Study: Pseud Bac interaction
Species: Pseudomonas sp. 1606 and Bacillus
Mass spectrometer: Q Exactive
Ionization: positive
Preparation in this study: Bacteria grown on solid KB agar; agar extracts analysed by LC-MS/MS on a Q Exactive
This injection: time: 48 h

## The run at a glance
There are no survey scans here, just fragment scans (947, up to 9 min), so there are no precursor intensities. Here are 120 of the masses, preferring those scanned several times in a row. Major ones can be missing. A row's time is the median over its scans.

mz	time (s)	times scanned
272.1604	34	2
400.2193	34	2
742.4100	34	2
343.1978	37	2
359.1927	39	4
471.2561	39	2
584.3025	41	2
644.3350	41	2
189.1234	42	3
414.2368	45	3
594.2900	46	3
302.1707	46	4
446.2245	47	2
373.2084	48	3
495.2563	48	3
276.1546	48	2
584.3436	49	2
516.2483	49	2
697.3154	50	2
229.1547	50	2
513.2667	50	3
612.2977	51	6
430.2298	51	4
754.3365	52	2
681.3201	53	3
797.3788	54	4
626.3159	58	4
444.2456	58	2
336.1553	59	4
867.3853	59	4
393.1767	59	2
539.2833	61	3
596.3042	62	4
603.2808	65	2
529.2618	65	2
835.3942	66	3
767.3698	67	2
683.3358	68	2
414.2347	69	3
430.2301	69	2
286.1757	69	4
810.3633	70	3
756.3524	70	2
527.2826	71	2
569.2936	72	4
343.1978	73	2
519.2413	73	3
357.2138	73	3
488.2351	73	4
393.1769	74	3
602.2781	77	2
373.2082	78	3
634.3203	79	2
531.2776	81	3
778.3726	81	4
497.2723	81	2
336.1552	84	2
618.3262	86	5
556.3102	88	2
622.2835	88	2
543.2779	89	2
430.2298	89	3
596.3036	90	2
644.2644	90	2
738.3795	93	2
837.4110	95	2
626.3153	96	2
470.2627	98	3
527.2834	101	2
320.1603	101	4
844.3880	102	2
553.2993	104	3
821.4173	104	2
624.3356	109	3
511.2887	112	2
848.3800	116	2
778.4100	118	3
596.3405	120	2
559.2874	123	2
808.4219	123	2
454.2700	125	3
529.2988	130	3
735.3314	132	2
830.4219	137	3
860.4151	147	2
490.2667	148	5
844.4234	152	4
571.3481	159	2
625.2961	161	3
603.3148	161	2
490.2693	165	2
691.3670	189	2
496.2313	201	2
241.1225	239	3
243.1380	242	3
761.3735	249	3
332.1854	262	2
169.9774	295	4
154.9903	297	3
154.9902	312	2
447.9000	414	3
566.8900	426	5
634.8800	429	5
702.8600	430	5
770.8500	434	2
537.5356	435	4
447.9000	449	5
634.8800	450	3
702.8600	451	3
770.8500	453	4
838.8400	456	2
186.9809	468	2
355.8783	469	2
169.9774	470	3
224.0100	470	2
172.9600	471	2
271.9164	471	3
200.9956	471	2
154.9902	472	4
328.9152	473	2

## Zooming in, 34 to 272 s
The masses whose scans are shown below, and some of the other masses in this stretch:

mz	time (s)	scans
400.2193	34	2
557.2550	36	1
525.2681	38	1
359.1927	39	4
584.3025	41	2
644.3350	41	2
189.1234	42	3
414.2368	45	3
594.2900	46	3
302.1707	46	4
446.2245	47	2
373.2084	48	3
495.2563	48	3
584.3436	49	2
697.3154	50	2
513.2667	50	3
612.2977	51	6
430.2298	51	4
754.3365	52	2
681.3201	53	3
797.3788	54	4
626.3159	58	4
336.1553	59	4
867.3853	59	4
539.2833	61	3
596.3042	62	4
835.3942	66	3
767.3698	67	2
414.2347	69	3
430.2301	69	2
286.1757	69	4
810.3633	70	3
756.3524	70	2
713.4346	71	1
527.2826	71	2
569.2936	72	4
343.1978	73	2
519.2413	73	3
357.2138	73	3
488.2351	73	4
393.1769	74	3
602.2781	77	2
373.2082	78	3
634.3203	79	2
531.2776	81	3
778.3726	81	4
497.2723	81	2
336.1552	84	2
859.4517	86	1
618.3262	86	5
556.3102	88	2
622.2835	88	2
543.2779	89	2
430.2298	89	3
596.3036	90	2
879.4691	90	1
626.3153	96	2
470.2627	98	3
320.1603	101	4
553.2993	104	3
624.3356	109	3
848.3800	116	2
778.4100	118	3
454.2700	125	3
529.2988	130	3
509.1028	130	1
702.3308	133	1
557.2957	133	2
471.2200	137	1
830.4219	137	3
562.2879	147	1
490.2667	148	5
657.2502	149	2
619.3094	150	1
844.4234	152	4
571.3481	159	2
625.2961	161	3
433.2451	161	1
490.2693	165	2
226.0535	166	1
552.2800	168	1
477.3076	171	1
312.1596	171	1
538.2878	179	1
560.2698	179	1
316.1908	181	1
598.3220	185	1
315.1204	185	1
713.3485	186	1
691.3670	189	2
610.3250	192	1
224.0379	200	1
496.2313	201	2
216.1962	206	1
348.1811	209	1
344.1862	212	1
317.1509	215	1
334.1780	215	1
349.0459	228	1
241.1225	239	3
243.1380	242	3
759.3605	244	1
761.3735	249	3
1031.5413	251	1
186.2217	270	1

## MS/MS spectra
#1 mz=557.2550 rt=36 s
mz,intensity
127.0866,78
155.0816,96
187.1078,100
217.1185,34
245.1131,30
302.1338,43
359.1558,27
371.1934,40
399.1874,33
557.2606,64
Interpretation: Fragments with one fitting formula: 155.0816 C7H11N2O2+, 127.0866 C6H11N2O+. No formula scored well. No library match.

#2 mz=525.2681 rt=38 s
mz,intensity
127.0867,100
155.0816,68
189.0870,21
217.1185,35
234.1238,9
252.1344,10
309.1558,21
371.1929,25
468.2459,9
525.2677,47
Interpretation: Fragments with one fitting formula: 155.0816 C7H11N2O2+, 127.0867 C6H11N2O+. Ranked ion formulas (unconfirmed): C23H37N6O8+ 0.10. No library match.

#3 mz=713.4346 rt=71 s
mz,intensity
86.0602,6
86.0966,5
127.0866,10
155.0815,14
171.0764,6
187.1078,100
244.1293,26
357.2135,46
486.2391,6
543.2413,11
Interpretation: Fragments with one fitting formula: 171.0764 C7H11N2O3+, 155.0815 C7H11N2O2+, 127.0866 C6H11N2O+, 86.0966 C5H12N+, 86.0602 C4H8NO+. Ranked ion formulas (unconfirmed): C35H61N4O11+ 0.08. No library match.

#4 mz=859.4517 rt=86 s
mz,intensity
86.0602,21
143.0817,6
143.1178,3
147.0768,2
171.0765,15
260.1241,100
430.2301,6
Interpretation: C36H63N10O14+; most likely C18H31N5O7 as [2M+H]+. No structure assigned. Likely class: Carboxylic acids and derivatives. This ion alone may not settle the call.
Fragment ions:
- m/z 86.0602 C4H8NO+
- m/z 143.0817 C6H11N2O2+
- m/z 171.0765 C7H11N2O3+
- m/z 260.1241 C10H18N3O5+

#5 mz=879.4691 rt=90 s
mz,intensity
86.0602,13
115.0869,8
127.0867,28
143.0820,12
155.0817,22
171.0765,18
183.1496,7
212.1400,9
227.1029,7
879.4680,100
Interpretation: Fragments with one fitting formula: 171.0765 C7H11N2O3+, 155.0817 C7H11N2O2+, 143.0820 C6H11N2O2+, 127.0867 C6H11N2O+, 115.0869 C5H11N2O+, 86.0602 C4H8NO+. No formula scored well. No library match.

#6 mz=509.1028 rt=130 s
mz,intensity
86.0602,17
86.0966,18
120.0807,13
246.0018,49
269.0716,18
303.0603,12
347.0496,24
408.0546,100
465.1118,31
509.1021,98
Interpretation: C20H26N2NaO8S2+; most likely C20H26N2O8S2 as [M+Na]+. No structure assigned. Likely class: Carboxylic acids and derivatives. This ion alone may not settle the call.
Fragment ions:
- m/z 86.0602 C4H8NO+
- m/z 86.0966 C5H12N+
- m/z 120.0807 C8H10N+
- m/z 347.0496 C14H16N2NaO3S2+
- m/z 408.0546 C16H19NNaO6S2+
- m/z 465.1118 C19H26N2NaO6S2+ (loss of CO2)
- m/z 509.1021 C20H26N2NaO8S2+ (precursor)

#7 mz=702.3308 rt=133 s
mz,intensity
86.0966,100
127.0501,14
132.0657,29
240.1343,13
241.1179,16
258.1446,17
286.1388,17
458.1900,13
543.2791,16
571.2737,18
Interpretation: C29H48N7O13+; most likely C29H47N7O13 as [M+H]+. No structure assigned. Likely class: Carboxylic acids and derivatives.
Fragment ions:
- m/z 86.0966 C5H12N+
- m/z 127.0501 C5H7N2O2+
- m/z 132.0657 C5H10NO3+
- m/z 240.1343 C11H18N3O3+
- m/z 241.1179 C11H17N2O4+
- m/z 258.1446 C11H20N3O4+
- m/z 458.1900 C20H30N2O10+•

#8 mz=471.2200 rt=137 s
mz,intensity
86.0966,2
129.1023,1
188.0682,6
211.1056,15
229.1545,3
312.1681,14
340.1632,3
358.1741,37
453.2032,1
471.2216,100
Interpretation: C22H32N4NaO6+; most likely C22H32N4O6 as [M+Na]+. No structure assigned. This ion alone may not settle the call.
Fragment ions:
- m/z 86.0966 C5H12N+
- m/z 188.0682 C9H11NNaO2+
- m/z 211.1056 C8H16N2NaO3+
- m/z 229.1545 C11H21N2O3+
- m/z 312.1681 C16H23N3NaO2+
- m/z 340.1632 C17H23N3NaO3+
- m/z 358.1741 C17H25N3NaO4+
- m/z 471.2216 C22H32N4NaO6+ (precursor)

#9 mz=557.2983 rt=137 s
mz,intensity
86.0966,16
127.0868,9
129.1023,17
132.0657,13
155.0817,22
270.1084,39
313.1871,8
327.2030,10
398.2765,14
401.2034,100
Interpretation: Fragments with one fitting formula: 155.0817 C7H11N2O2+, 132.0657 C5H10NO3+, 129.1023 C6H13N2O+, 127.0868 C6H11N2O+, 86.0966 C5H12N+. Often a marker: 86.0966 (leucine or isoleucine immonium); isomers are possible. No formula scored well. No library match.

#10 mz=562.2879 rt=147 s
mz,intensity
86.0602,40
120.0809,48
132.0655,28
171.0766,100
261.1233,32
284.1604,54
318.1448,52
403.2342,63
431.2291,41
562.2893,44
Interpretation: C27H40N5O8+; most likely C27H39N5O8 as [M+H]+. No structure assigned. Likely class: Carboxylic acids and derivatives.
Fragment ions:
- m/z 86.0602 C4H8NO+
- m/z 120.0809 C8H10N+
- m/z 132.0655 C5H10NO3+
- m/z 171.0766 C7H11N2O3+
- m/z 261.1233 C14H17N2O3+
- m/z 284.1604 C13H22N3O4+
- m/z 318.1448 C16H20N3O4+
- m/z 431.2291 C22H31N4O5+
- m/z 562.2893 C27H40N5O8+ (precursor)

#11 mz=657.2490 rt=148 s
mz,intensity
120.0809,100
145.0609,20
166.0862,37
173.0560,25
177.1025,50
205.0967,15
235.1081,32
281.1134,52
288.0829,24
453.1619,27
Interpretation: C30H37N6O11+; most likely C30H36N6O11 as [M+H]+. No structure assigned. Likely class: Polypeptides.
Fragment ions:
- m/z 120.0809 C8H10N+
- m/z 145.0609 C5H9N2O3+
- m/z 166.0862 C9H12NO2+
- m/z 173.0560 C6H9N2O4+
- m/z 177.1025 C10H13N2O+
- m/z 205.0967 C11H13N2O2+
- m/z 235.1081 C12H15N2O3+
- m/z 281.1134 C13H17N2O5+
- m/z 288.0829 C10H14N3O7+
- m/z 453.1619 C19H25N4O9+
Candidates for C30H36N6O11 [M+H]+, with the chance of each:
- NCC(=O)NC(Cc1ccccc1)C(=O)NC(CC(=O)O)C(=O)NCC(=O)NC(CC(=O)O)C(=O)NC(Cc1ccccc1)C(=O)O (in silico) (20%)
- NC(Cc1ccccc1)C(=O)NCC(=O)NC(CC(=O)O)C(=O)NCC(=O)NC(CC(=O)O)C(=O)NC(Cc1ccccc1)C(=O)O (in silico) (3%)
- something else (77%)

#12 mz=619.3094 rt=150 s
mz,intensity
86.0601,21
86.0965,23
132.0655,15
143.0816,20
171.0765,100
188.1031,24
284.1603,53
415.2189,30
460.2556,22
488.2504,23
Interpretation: C29H43N6O9+; most likely C29H42N6O9 as [M+H]+. No structure assigned.
Fragment ions:
- m/z 86.0601 C4H8NO+
- m/z 86.0965 C5H12N+
- m/z 132.0655 C5H10NO3+
- m/z 143.0816 C6H11N2O2+
- m/z 171.0765 C7H11N2O3+
- m/z 188.1031 C7H14N3O3+
- m/z 284.1603 C13H22N3O4+
- m/z 415.2189 C18H31N4O7+
- m/z 488.2504 C24H34N5O6+
Candidates for C29H42N6O9 [M+H]+, with the chance of each:
- CC(C)CC(NC(=O)CNC(=O)C1CC(O)CN1C(=O)C(Cc1ccccc1)NC(=O)CN)C(=O)N1CC(O)CC1C(=O)O (in silico) (12%)
- CCC(C)C(NC(=O)CNC(=O)C1CC(O)CN1C(=O)C(Cc1ccccc1)NC(=O)CN)C(=O)N1CC(O)CC1C(=O)O (in silico) (3%)
- something else (85%)

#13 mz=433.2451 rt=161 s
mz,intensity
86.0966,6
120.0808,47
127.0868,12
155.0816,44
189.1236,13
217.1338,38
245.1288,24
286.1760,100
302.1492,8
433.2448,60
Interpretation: C22H33N4O5+; most likely C22H32N4O5 as [M+H]+. No structure assigned. Likely class: Polypeptides.
Fragment ions:
- m/z 86.0966 C5H12N+
- m/z 120.0808 C8H10N+
- m/z 127.0868 C6H11N2O+
- m/z 155.0816 C7H11N2O2+
- m/z 189.1236 C8H17N2O3+
- m/z 217.1338 C13H17N2O+
- m/z 245.1288 C14H17N2O2+
- m/z 286.1760 C13H24N3O4+
- m/z 302.1492 C16H20N3O3+
- m/z 433.2448 C22H33N4O5+ (precursor)
Candidates for C22H32N4O5 [M+H]+, with the chance of each:
- CCC(C)C(NC(=O)CNC(=O)C1CCCN1C(=O)C(N)Cc1ccccc1)C(=O)O (in silico) (9%)
- CC(C)CC(NC(=O)CNC(=O)C1CCCN1C(=O)C(N)Cc1ccccc1)C(=O)O (in silico) (5%)
- something else (86%)

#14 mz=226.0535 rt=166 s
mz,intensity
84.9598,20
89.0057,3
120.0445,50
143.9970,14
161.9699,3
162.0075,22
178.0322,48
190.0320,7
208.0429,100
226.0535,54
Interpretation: C10H12NO3S+; most likely C10H11NO3S as [M+H]+. No structure assigned.
Fragment ions:
- m/z 120.0445 C7H6NO+
- m/z 178.0322 C9H8NOS+ (loss of CH4O2)
- m/z 190.0320 C10H8NOS+ (loss of 2 H2O)
- m/z 208.0429 C10H10NO2S+ (loss of H2O)
- m/z 226.0535 C10H12NO3S+ (precursor)
Candidates for C10H11NO3S [M+H]+, with the chance of each:
- OCC1N=C(c2ccccc2O)SC1O (in silico) (5%)
- Oc1ccccc1C1=NC(C(O)O)CS1 (in silico) (4%)
- OCC1(O)CSC(c2ccccc2O)=N1 (in silico) (3%)
- something else (88%)

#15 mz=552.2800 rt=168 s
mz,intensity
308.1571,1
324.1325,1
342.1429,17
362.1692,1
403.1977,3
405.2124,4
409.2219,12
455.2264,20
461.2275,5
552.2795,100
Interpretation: C27H39N5NaO6+; most likely C27H39N5O6 as [M+Na]+. No structure assigned. Likely class: Polypeptides.
Fragment ions:
- m/z 324.1325 C16H19N3NaO3+
- m/z 342.1429 C16H21N3NaO4+
- m/z 362.1692 C16H25N3NaO5+
- m/z 403.1977 C20H27N4O5+
- m/z 409.2219 C21H30N4NaO3+
- m/z 455.2264 C22H32N4NaO5+ (loss of C5H7NO)
- m/z 552.2795 C27H39N5NaO6+ (precursor)
Candidates for C27H39N5O6 [M+Na]+, with the chance of each:
- CC(C)CC(NC(=O)CNC(=O)C1CCCN1C(=O)C(N)Cc1ccccc1)C(=O)N1CCCC1C(=O)O (in silico) (5%)
- CCC(C)C(NC(=O)CNC(=O)C1CCCN1C(=O)C(N)Cc1ccccc1)C(=O)N1CCCC1C(=O)O (in silico) (5%)
- something else (90%)

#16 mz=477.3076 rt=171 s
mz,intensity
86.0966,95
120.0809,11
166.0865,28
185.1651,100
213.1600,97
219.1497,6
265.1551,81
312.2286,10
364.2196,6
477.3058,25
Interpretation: C25H41N4O5+; most likely C25H40N4O5 as [M+H]+. No structure assigned. Likely class: Polypeptides.
Fragment ions:
- m/z 86.0966 C5H12N+
- m/z 120.0809 C8H10N+
- m/z 166.0865 C9H12NO2+
- m/z 185.1651 C10H21N2O+
- m/z 213.1600 C11H21N2O2+
- m/z 219.1497 C13H19N2O+
- m/z 265.1551 C14H21N2O3+
- m/z 312.2286 C16H30N3O3+
- m/z 477.3058 C25H41N4O5+ (precursor)
Candidates for C25H40N4O5 [M+H]+, with the chance of each:
- CC(C)CC(N)C(=O)NC(C(=O)NC(C(=O)NC(Cc1ccccc1)C(=O)O)C(C)C)C(C)C (in silico) (11%)
- CCC(C)C(N)C(=O)NC(C(=O)NC(C(=O)NC(Cc1ccccc1)C(=O)O)C(C)C)C(C)C (in silico) (7%)
- something else (82%)

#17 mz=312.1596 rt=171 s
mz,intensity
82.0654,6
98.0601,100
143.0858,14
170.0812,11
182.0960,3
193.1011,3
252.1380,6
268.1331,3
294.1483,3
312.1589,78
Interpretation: The ion is C19H22NO3+.
Fragment ions:
- m/z 82.0654 C5H8N+
- m/z 98.0601 C5H8NO+
- m/z 143.0858 C11H11+
- m/z 170.0812 C8H12NO3+
- m/z 252.1380 C17H18NO+ (loss of C2H4O2)
- m/z 312.1589 C19H22NO3+ (precursor)

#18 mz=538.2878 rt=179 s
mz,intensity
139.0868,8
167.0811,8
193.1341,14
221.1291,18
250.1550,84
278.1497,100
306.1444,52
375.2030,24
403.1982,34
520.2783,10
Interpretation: Best ion formula, uncertain: C25H40N5O8+.
Fragment ions:
- m/z 139.0868 C7H11N2O+
- m/z 167.0811 C8H11N2O2+
- m/z 193.1341 C11H17N2O+
- m/z 221.1291 C12H17N2O2+
- m/z 250.1550 C13H20N3O2+
- m/z 278.1497 C14H20N3O3+
- m/z 306.1444 C15H20N3O4+
- m/z 375.2030 C19H27N4O4+
- m/z 403.1982 C20H27N4O5+
- m/z 520.2783 C25H38N5O7+ (loss of H2O)

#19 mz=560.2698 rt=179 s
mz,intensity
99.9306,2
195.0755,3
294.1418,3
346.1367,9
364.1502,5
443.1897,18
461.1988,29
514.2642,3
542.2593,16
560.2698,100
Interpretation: C25H39N5NaO8+; most likely C25H39N5O8 as [M+Na]+. No structure assigned.
Fragment ions:
- m/z 195.0755 C7H9N5O2+•
- m/z 364.1502 C17H22N3O6+
- m/z 443.1897 C20H28N4NaO6+
- m/z 514.2642 C24H37N5NaO6+ (loss of CH2O2)
- m/z 542.2593 C25H37N5NaO7+ (loss of H2O)
- m/z 560.2698 C25H39N5NaO8+ (precursor)

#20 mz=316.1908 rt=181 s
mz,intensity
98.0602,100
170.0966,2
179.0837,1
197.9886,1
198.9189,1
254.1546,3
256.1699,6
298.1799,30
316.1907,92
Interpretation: The ion is C19H26NO3+.
Fragment ions:
- m/z 98.0602 C5H8NO+
- m/z 256.1699 C17H22NO+ (loss of C2H4O2)
- m/z 298.1799 C19H24NO2+ (loss of H2O)
- m/z 316.1907 C19H26NO3+ (precursor)

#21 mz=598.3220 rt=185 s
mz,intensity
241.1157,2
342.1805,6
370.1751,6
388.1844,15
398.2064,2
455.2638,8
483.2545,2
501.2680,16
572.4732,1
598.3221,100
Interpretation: C29H45N5NaO7+; most likely C29H45N5O7 as [M+Na]+. No structure assigned. Likely class: Polypeptides.
Fragment ions:
- m/z 241.1157 C9H18N2NaO4+
- m/z 342.1805 C19H24N3O3+
- m/z 388.1844 C18H27N3NaO5+
- m/z 501.2680 C24H38N4NaO6+ (loss of C5H7NO)
- m/z 598.3221 C29H45N5NaO7+ (precursor)

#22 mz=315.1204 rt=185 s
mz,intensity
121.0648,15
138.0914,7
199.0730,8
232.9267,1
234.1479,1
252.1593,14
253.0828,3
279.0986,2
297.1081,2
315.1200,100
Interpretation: Losses from the precursor: 2 H2O to 279.0986. Fragments with one fitting formula: 138.0914 C8H12NO+, 121.0648 C8H9O+. No formula scored well. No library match.

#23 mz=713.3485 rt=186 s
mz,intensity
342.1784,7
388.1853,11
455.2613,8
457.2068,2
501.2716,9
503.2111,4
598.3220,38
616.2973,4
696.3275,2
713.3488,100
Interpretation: C33H50N6NaO10+; most likely C33H50N6O10 as [M+Na]+. No structure assigned.

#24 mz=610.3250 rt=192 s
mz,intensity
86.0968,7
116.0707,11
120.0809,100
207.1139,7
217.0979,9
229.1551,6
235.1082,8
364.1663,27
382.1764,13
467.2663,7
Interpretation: C32H44N5O7+; most likely C32H43N5O7 as [M+H]+. No structure assigned.
Fragment ions:
- m/z 86.0968 C5H12N+
- m/z 116.0707 C5H10NO2+
- m/z 120.0809 C8H10N+
- m/z 217.0979 C12H13N2O2+
- m/z 229.1551 C11H21N2O3+
- m/z 235.1082 C12H15N2O3+
- m/z 364.1663 C21H22N3O3+
- m/z 382.1764 C21H24N3O4+
- m/z 467.2663 C26H35N4O4+
Candidates for C32H43N5O7 [M+H]+, with the chance of each:
- CC(C)CC(NC(=O)C(Cc1ccccc1)NC(=O)C(CO)NC(=O)C(N)Cc1ccccc1)C(=O)N1CCCC1C(=O)O (in silico) (14%)
- CCC(C)C(NC(=O)C(Cc1ccccc1)NC(=O)C(CO)NC(=O)C(N)Cc1ccccc1)C(=O)N1CCCC1C(=O)O (in silico) (10%)
- something else (76%)

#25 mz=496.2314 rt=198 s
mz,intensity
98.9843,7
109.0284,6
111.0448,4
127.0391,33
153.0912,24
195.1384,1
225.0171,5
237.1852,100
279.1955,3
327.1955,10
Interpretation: Fragments with one fitting formula: 153.0912 C9H13O2+, 127.0391 C6H7O3+, 109.0284 C6H5O2+. No formula scored well. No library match.

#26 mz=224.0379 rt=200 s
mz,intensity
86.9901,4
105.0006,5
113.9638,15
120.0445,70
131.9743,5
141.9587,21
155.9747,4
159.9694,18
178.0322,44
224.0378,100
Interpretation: C10H9NO3S, seen as [M+H]+; assigned to Dihydroaeruginoic acid, O=C(O)C1CSC(c2ccccc2O)=N1. Likely class: Carboxylic acids and derivatives.
Fragment ions:
- m/z 86.9901 C3H3OS+
- m/z 105.0006 C3H5O2S+
- m/z 113.9638 C3NO2S+
- m/z 120.0445 C7H6NO+
- m/z 131.9743 C3H2NO3S+ (loss of C7H8)
- m/z 141.9587 C4NO3S+ (loss of C6H10)
- m/z 178.0322 C9H8NOS+ (loss of CH2O2)
- m/z 224.0378 C10H10NO3S+ (precursor)
Candidates for C10H9NO3S [M+H]+, with the chance of each:
- Dihydroaeruginoic acid, O=C(O)C1CSC(c2ccccc2O)=N1 (93%)
- something else (7%)

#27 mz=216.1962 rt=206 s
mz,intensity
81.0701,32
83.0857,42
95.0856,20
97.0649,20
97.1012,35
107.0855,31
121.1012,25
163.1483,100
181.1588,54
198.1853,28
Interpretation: The ion is C12H26NO2+.
Fragment ions:
- m/z 81.0701 C6H9+
- m/z 83.0857 C6H11+
- m/z 95.0856 C7H11+
- m/z 97.0649 C6H9O+
- m/z 97.1012 C7H13+
- m/z 107.0855 C8H11+
- m/z 121.1012 C9H13+
- m/z 163.1483 C12H19+ (loss of 2 H2O + NH3)
- m/z 181.1588 C12H21O+ (loss of H2O + NH3)
- m/z 198.1853 C12H24NO+ (loss of H2O)

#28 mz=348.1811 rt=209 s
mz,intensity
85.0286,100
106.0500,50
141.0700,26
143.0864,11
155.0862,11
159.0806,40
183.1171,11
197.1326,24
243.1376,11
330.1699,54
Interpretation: C19H26NO5+; most likely C19H25NO5 as [M+H]+. No structure assigned.
Fragment ions:
- m/z 85.0286 C4H5O2+
- m/z 106.0500 C3H8NO3+
- m/z 141.0700 C11H9+
- m/z 143.0864 C11H11+
- m/z 155.0862 C12H11+
- m/z 159.0806 C11H11O+
- m/z 183.1171 C14H15+
- m/z 197.1326 C15H17+
- m/z 243.1376 C16H19O2+
- m/z 330.1699 C19H24NO4+ (loss of H2O)

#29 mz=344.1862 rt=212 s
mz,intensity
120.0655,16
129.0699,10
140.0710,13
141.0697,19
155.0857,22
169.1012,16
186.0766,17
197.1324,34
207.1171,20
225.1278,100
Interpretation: Best ion formula, uncertain: C20H26NO4+.
Fragment ions:
- m/z 120.0655 C4H10NO3+
- m/z 129.0699 C10H9+
- m/z 140.0710 C7H10NO2+
- m/z 141.0697 C11H9+
- m/z 155.0857 C12H11+
- m/z 169.1012 C13H13+
- m/z 186.0766 C8H12NO4+
- m/z 197.1324 C15H17+
- m/z 207.1171 C16H15+
- m/z 225.1278 C16H17O+

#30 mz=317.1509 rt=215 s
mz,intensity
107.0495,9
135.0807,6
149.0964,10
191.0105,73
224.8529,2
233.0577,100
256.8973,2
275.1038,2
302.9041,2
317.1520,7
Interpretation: C15H26O5P+; most likely C15H25O5P as [M+H]+. No structure assigned.
Fragment ions:
- m/z 107.0495 C7H7O+
- m/z 135.0807 C9H11O+
- m/z 149.0964 C10H13O+
- m/z 191.0105 C6H8O5P+
- m/z 233.0577 C9H14O5P+ (loss of C6H12)
- m/z 317.1520 C15H26O5P+ (precursor)

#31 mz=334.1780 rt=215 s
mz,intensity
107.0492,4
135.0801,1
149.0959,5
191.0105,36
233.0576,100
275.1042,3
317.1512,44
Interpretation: Appears at about the same time as scan 30, and the two masses fit one molecule, C15H25O5P, as [M+H]+ there and [M+NH4]+ here. That would make the ion C15H29NO5P+.
Fragment ions:
- m/z 107.0492 C7H7O+
- m/z 149.0959 C10H13O+
- m/z 191.0105 C6H8O5P+
- m/z 233.0576 C9H14O5P+
- m/z 317.1512 C15H26O5P+ (loss of NH3)

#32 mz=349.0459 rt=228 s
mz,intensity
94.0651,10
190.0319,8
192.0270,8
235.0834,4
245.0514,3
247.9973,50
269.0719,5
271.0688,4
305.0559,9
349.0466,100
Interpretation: Losses from the precursor: CO2 to 305.0559. Fragments with one fitting formula: 94.0651 C6H8N+. No formula scored well. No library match.

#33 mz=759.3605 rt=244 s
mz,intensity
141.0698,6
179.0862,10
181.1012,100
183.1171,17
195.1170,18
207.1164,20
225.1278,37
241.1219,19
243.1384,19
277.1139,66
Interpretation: Fragments with one fitting formula: 141.0698 C11H9+. No formula scored well. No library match.

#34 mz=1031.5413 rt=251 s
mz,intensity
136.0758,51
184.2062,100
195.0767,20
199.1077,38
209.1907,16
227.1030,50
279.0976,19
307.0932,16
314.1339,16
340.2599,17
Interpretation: [M+H]+ of C48H74N10O15; a weak lead is CCCCCCCCCCCC1CC(=O)NC(CC(=O)O)C(=O)NC(Cc2ccc(O)cc2)C(=O)NC(CC(N)=O)C(=O)N2CCCC2C(=O)NC(CCC(N)=O)C(=O)NC(CO)C(=O)NC(C(C)O)C(=O)N1 or something close to it.
Fragment ions:
- m/z 136.0758 C8H10NO+
- m/z 184.2062 C12H26N+
- m/z 195.0767 C9H11N2O3+
- m/z 199.1077 C9H15N2O3+
- m/z 209.1907 C14H25O+
- m/z 227.1030 C10H15N2O4+
- m/z 279.0976 C13H15N2O5+
- m/z 314.1339 C13H20N3O6+
- m/z 340.2599 C18H34N3O3+

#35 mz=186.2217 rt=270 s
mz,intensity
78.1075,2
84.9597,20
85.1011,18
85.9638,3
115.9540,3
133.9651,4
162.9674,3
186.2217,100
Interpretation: The ion is C12H28N+.

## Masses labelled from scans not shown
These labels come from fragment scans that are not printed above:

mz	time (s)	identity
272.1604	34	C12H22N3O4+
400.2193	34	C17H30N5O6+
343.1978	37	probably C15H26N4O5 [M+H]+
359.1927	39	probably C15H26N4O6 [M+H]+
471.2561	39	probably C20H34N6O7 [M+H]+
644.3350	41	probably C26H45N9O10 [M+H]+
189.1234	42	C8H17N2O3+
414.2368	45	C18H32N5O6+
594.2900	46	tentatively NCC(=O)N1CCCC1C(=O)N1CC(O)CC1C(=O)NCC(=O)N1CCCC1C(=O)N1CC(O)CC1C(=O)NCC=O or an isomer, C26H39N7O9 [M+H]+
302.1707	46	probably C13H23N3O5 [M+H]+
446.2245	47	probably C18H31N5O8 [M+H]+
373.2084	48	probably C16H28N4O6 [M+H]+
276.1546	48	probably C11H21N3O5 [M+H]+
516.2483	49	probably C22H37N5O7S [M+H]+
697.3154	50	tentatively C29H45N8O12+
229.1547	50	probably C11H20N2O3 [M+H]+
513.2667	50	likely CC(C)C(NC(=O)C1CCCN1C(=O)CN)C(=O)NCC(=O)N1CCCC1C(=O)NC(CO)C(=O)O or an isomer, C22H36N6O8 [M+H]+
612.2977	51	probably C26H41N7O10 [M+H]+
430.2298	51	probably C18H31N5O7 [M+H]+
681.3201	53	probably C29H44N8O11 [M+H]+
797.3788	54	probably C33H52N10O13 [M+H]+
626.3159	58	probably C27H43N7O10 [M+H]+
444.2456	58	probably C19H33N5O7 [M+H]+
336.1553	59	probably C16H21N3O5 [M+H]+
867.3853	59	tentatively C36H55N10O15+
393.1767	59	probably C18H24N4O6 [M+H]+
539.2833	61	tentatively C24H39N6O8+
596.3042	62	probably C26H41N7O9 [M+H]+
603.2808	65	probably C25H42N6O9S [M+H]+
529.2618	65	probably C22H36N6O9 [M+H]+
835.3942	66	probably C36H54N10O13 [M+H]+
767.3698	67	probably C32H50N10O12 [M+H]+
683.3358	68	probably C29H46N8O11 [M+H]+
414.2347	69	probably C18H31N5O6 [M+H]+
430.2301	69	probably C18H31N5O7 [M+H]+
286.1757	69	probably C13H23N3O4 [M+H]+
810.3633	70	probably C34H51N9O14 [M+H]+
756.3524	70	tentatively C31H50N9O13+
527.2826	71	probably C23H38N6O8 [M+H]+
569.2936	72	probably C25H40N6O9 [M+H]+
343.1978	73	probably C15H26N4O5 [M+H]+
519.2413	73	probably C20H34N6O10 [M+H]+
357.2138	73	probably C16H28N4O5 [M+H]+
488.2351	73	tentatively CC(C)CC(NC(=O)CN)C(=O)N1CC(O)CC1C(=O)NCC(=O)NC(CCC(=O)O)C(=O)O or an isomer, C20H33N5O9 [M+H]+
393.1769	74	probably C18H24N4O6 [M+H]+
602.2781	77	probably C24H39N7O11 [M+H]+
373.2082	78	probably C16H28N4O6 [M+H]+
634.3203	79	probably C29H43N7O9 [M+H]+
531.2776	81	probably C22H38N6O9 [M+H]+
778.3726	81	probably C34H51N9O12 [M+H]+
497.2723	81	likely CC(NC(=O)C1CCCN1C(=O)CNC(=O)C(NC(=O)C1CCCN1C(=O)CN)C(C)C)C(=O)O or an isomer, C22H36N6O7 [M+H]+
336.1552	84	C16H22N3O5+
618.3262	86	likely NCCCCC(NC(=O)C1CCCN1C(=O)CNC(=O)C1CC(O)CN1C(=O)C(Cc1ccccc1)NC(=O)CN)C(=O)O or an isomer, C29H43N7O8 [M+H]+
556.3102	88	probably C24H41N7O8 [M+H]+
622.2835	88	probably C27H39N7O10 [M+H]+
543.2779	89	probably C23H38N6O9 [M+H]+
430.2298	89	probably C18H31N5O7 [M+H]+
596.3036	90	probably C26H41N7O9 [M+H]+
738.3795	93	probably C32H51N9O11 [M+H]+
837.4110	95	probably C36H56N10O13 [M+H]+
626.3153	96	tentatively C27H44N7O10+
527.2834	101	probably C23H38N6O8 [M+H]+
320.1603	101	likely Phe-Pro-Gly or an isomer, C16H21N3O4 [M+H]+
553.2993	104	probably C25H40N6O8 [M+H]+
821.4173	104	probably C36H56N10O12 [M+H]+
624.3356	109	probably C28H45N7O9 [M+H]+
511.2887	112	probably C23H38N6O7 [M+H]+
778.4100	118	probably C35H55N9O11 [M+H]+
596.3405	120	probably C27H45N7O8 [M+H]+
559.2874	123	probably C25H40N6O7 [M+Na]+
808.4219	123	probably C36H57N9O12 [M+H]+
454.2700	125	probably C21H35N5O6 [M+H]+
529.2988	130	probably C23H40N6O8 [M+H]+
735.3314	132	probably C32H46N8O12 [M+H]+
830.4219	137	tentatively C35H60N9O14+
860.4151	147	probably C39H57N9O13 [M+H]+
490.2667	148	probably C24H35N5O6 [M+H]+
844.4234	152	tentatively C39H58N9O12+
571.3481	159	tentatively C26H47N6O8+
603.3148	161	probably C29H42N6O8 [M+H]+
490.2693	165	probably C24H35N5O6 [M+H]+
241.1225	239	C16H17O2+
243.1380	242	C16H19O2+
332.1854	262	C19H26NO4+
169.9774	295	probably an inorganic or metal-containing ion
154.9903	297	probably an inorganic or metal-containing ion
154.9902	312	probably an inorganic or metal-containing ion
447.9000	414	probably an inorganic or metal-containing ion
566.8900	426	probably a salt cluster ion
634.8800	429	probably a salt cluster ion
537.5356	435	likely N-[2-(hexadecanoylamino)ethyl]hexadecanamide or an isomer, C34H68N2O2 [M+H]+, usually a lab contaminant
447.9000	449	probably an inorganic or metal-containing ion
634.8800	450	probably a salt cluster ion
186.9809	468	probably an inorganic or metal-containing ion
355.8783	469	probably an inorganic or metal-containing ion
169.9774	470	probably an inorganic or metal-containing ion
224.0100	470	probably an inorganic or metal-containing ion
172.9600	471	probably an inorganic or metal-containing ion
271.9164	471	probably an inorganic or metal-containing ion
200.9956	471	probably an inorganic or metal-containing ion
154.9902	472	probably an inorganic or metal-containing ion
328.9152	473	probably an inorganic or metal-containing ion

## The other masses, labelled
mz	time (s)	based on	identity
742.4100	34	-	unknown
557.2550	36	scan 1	unknown
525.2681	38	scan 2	unknown
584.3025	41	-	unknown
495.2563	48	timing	probably [M+H-H2O]+ of the molecule that gives 513.2667 (C22H36N6O8)
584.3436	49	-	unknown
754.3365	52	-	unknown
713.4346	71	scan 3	unknown
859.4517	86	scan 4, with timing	probably [2M+H]+ of the molecule that gives 430.2298 (C18H31N5O7)
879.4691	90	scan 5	unknown
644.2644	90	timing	probably [M+Na]+ of the molecule that gives 622.2835 (C27H39N7O10)
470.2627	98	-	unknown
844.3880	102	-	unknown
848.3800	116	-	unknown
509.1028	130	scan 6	probably C20H26N2O8S2 [M+Na]+
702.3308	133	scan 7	probably C29H47N7O13 [M+H]+
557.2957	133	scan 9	unknown
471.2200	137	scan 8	probably C22H32N4O6 [M+Na]+
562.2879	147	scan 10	probably C27H39N5O8 [M+H]+
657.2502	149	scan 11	probably C30H36N6O11 [M+H]+
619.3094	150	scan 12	probably C29H42N6O9 [M+H]+
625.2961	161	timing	probably [M+Na]+ of the molecule that gives 603.3148 (C29H42N6O8)
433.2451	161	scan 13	probably C22H32N4O5 [M+H]+
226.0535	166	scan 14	probably C10H11NO3S [M+H]+
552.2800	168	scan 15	probably C27H39N5O6 [M+Na]+
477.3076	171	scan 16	probably C25H40N4O5 [M+H]+
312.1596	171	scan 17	C19H22NO3+
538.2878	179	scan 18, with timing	probably [M+H]+ of the molecule that gives 560.2698 (C25H39N5O8)
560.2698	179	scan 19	probably C25H39N5O8 [M+Na]+
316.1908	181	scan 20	C19H26NO3+
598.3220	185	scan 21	probably C29H45N5O7 [M+Na]+
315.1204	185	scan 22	unknown
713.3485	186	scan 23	probably C33H50N6O10 [M+Na]+
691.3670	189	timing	probably [M+H]+ of the molecule that gives 713.3485 (C33H50N6O10)
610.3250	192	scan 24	probably C32H43N5O7 [M+H]+
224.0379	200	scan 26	Dihydroaeruginoic acid, C10H9NO3S [M+H]+
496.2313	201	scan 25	unknown
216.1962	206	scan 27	C12H26NO2+
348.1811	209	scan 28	probably C19H25NO5 [M+H]+
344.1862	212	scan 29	tentatively C20H26NO4+
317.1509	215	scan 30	probably C15H25O5P [M+H]+
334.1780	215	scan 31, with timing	probably [M+NH4]+ of the molecule that gives 317.1509 (C15H25O5P)
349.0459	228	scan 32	unknown
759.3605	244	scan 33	unknown
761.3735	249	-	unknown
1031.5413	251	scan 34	tentatively CCCCCCCCCCCC1CC(=O)NC(CC(=O)O)C(=O)NC(Cc2ccc(O)cc2)C(=O)NC(CC(N)=O)C(=O)N2CCCC2C(=O)NC(CCC(N)=O)C(=O)NC(CO)C(=O)NC(C(C)O)C(=O)N1 or an isomer, C48H74N10O15 [M+H]+
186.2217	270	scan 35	probably C12H28N+
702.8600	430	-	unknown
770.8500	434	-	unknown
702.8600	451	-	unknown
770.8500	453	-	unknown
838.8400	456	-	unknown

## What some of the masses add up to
- At 50 s, 2 masses probably come from one molecule, likely CC(C)C(NC(=O)C1CCCN1C(=O)CN)C(=O)NCC(=O)N1CCCC1C(=O)NC(CO)C(=O)O or an isomer (C22H36N6O8): 513.2667 [M+H]+ and 495.2563 [M+H-H2O]+.
- At 88 s, 2 masses probably come from one molecule, C27H39N7O10: 622.2835 [M+H]+ and 644.2644 [M+Na]+.
- At 89 s, 2 masses probably come from one molecule, C18H31N5O7: 430.2298 [M+H]+ and 859.4517 [2M+H]+.
- At 161 s, 2 masses probably come from one molecule, C29H42N6O8: 603.3148 [M+H]+ and 625.2961 [M+Na]+.
- At 179 s, 2 masses probably come from one molecule, C25H39N5O8: 560.2698 [M+Na]+ and 538.2878 [M+H]+.
- At 186 s, 2 masses probably come from one molecule, C33H50N6O10: 713.3485 [M+Na]+ and 691.3670 [M+H]+.
- At 215 s, 2 masses probably come from one molecule, C15H25O5P: 317.1509 [M+H]+ and 334.1780 [M+NH4]+.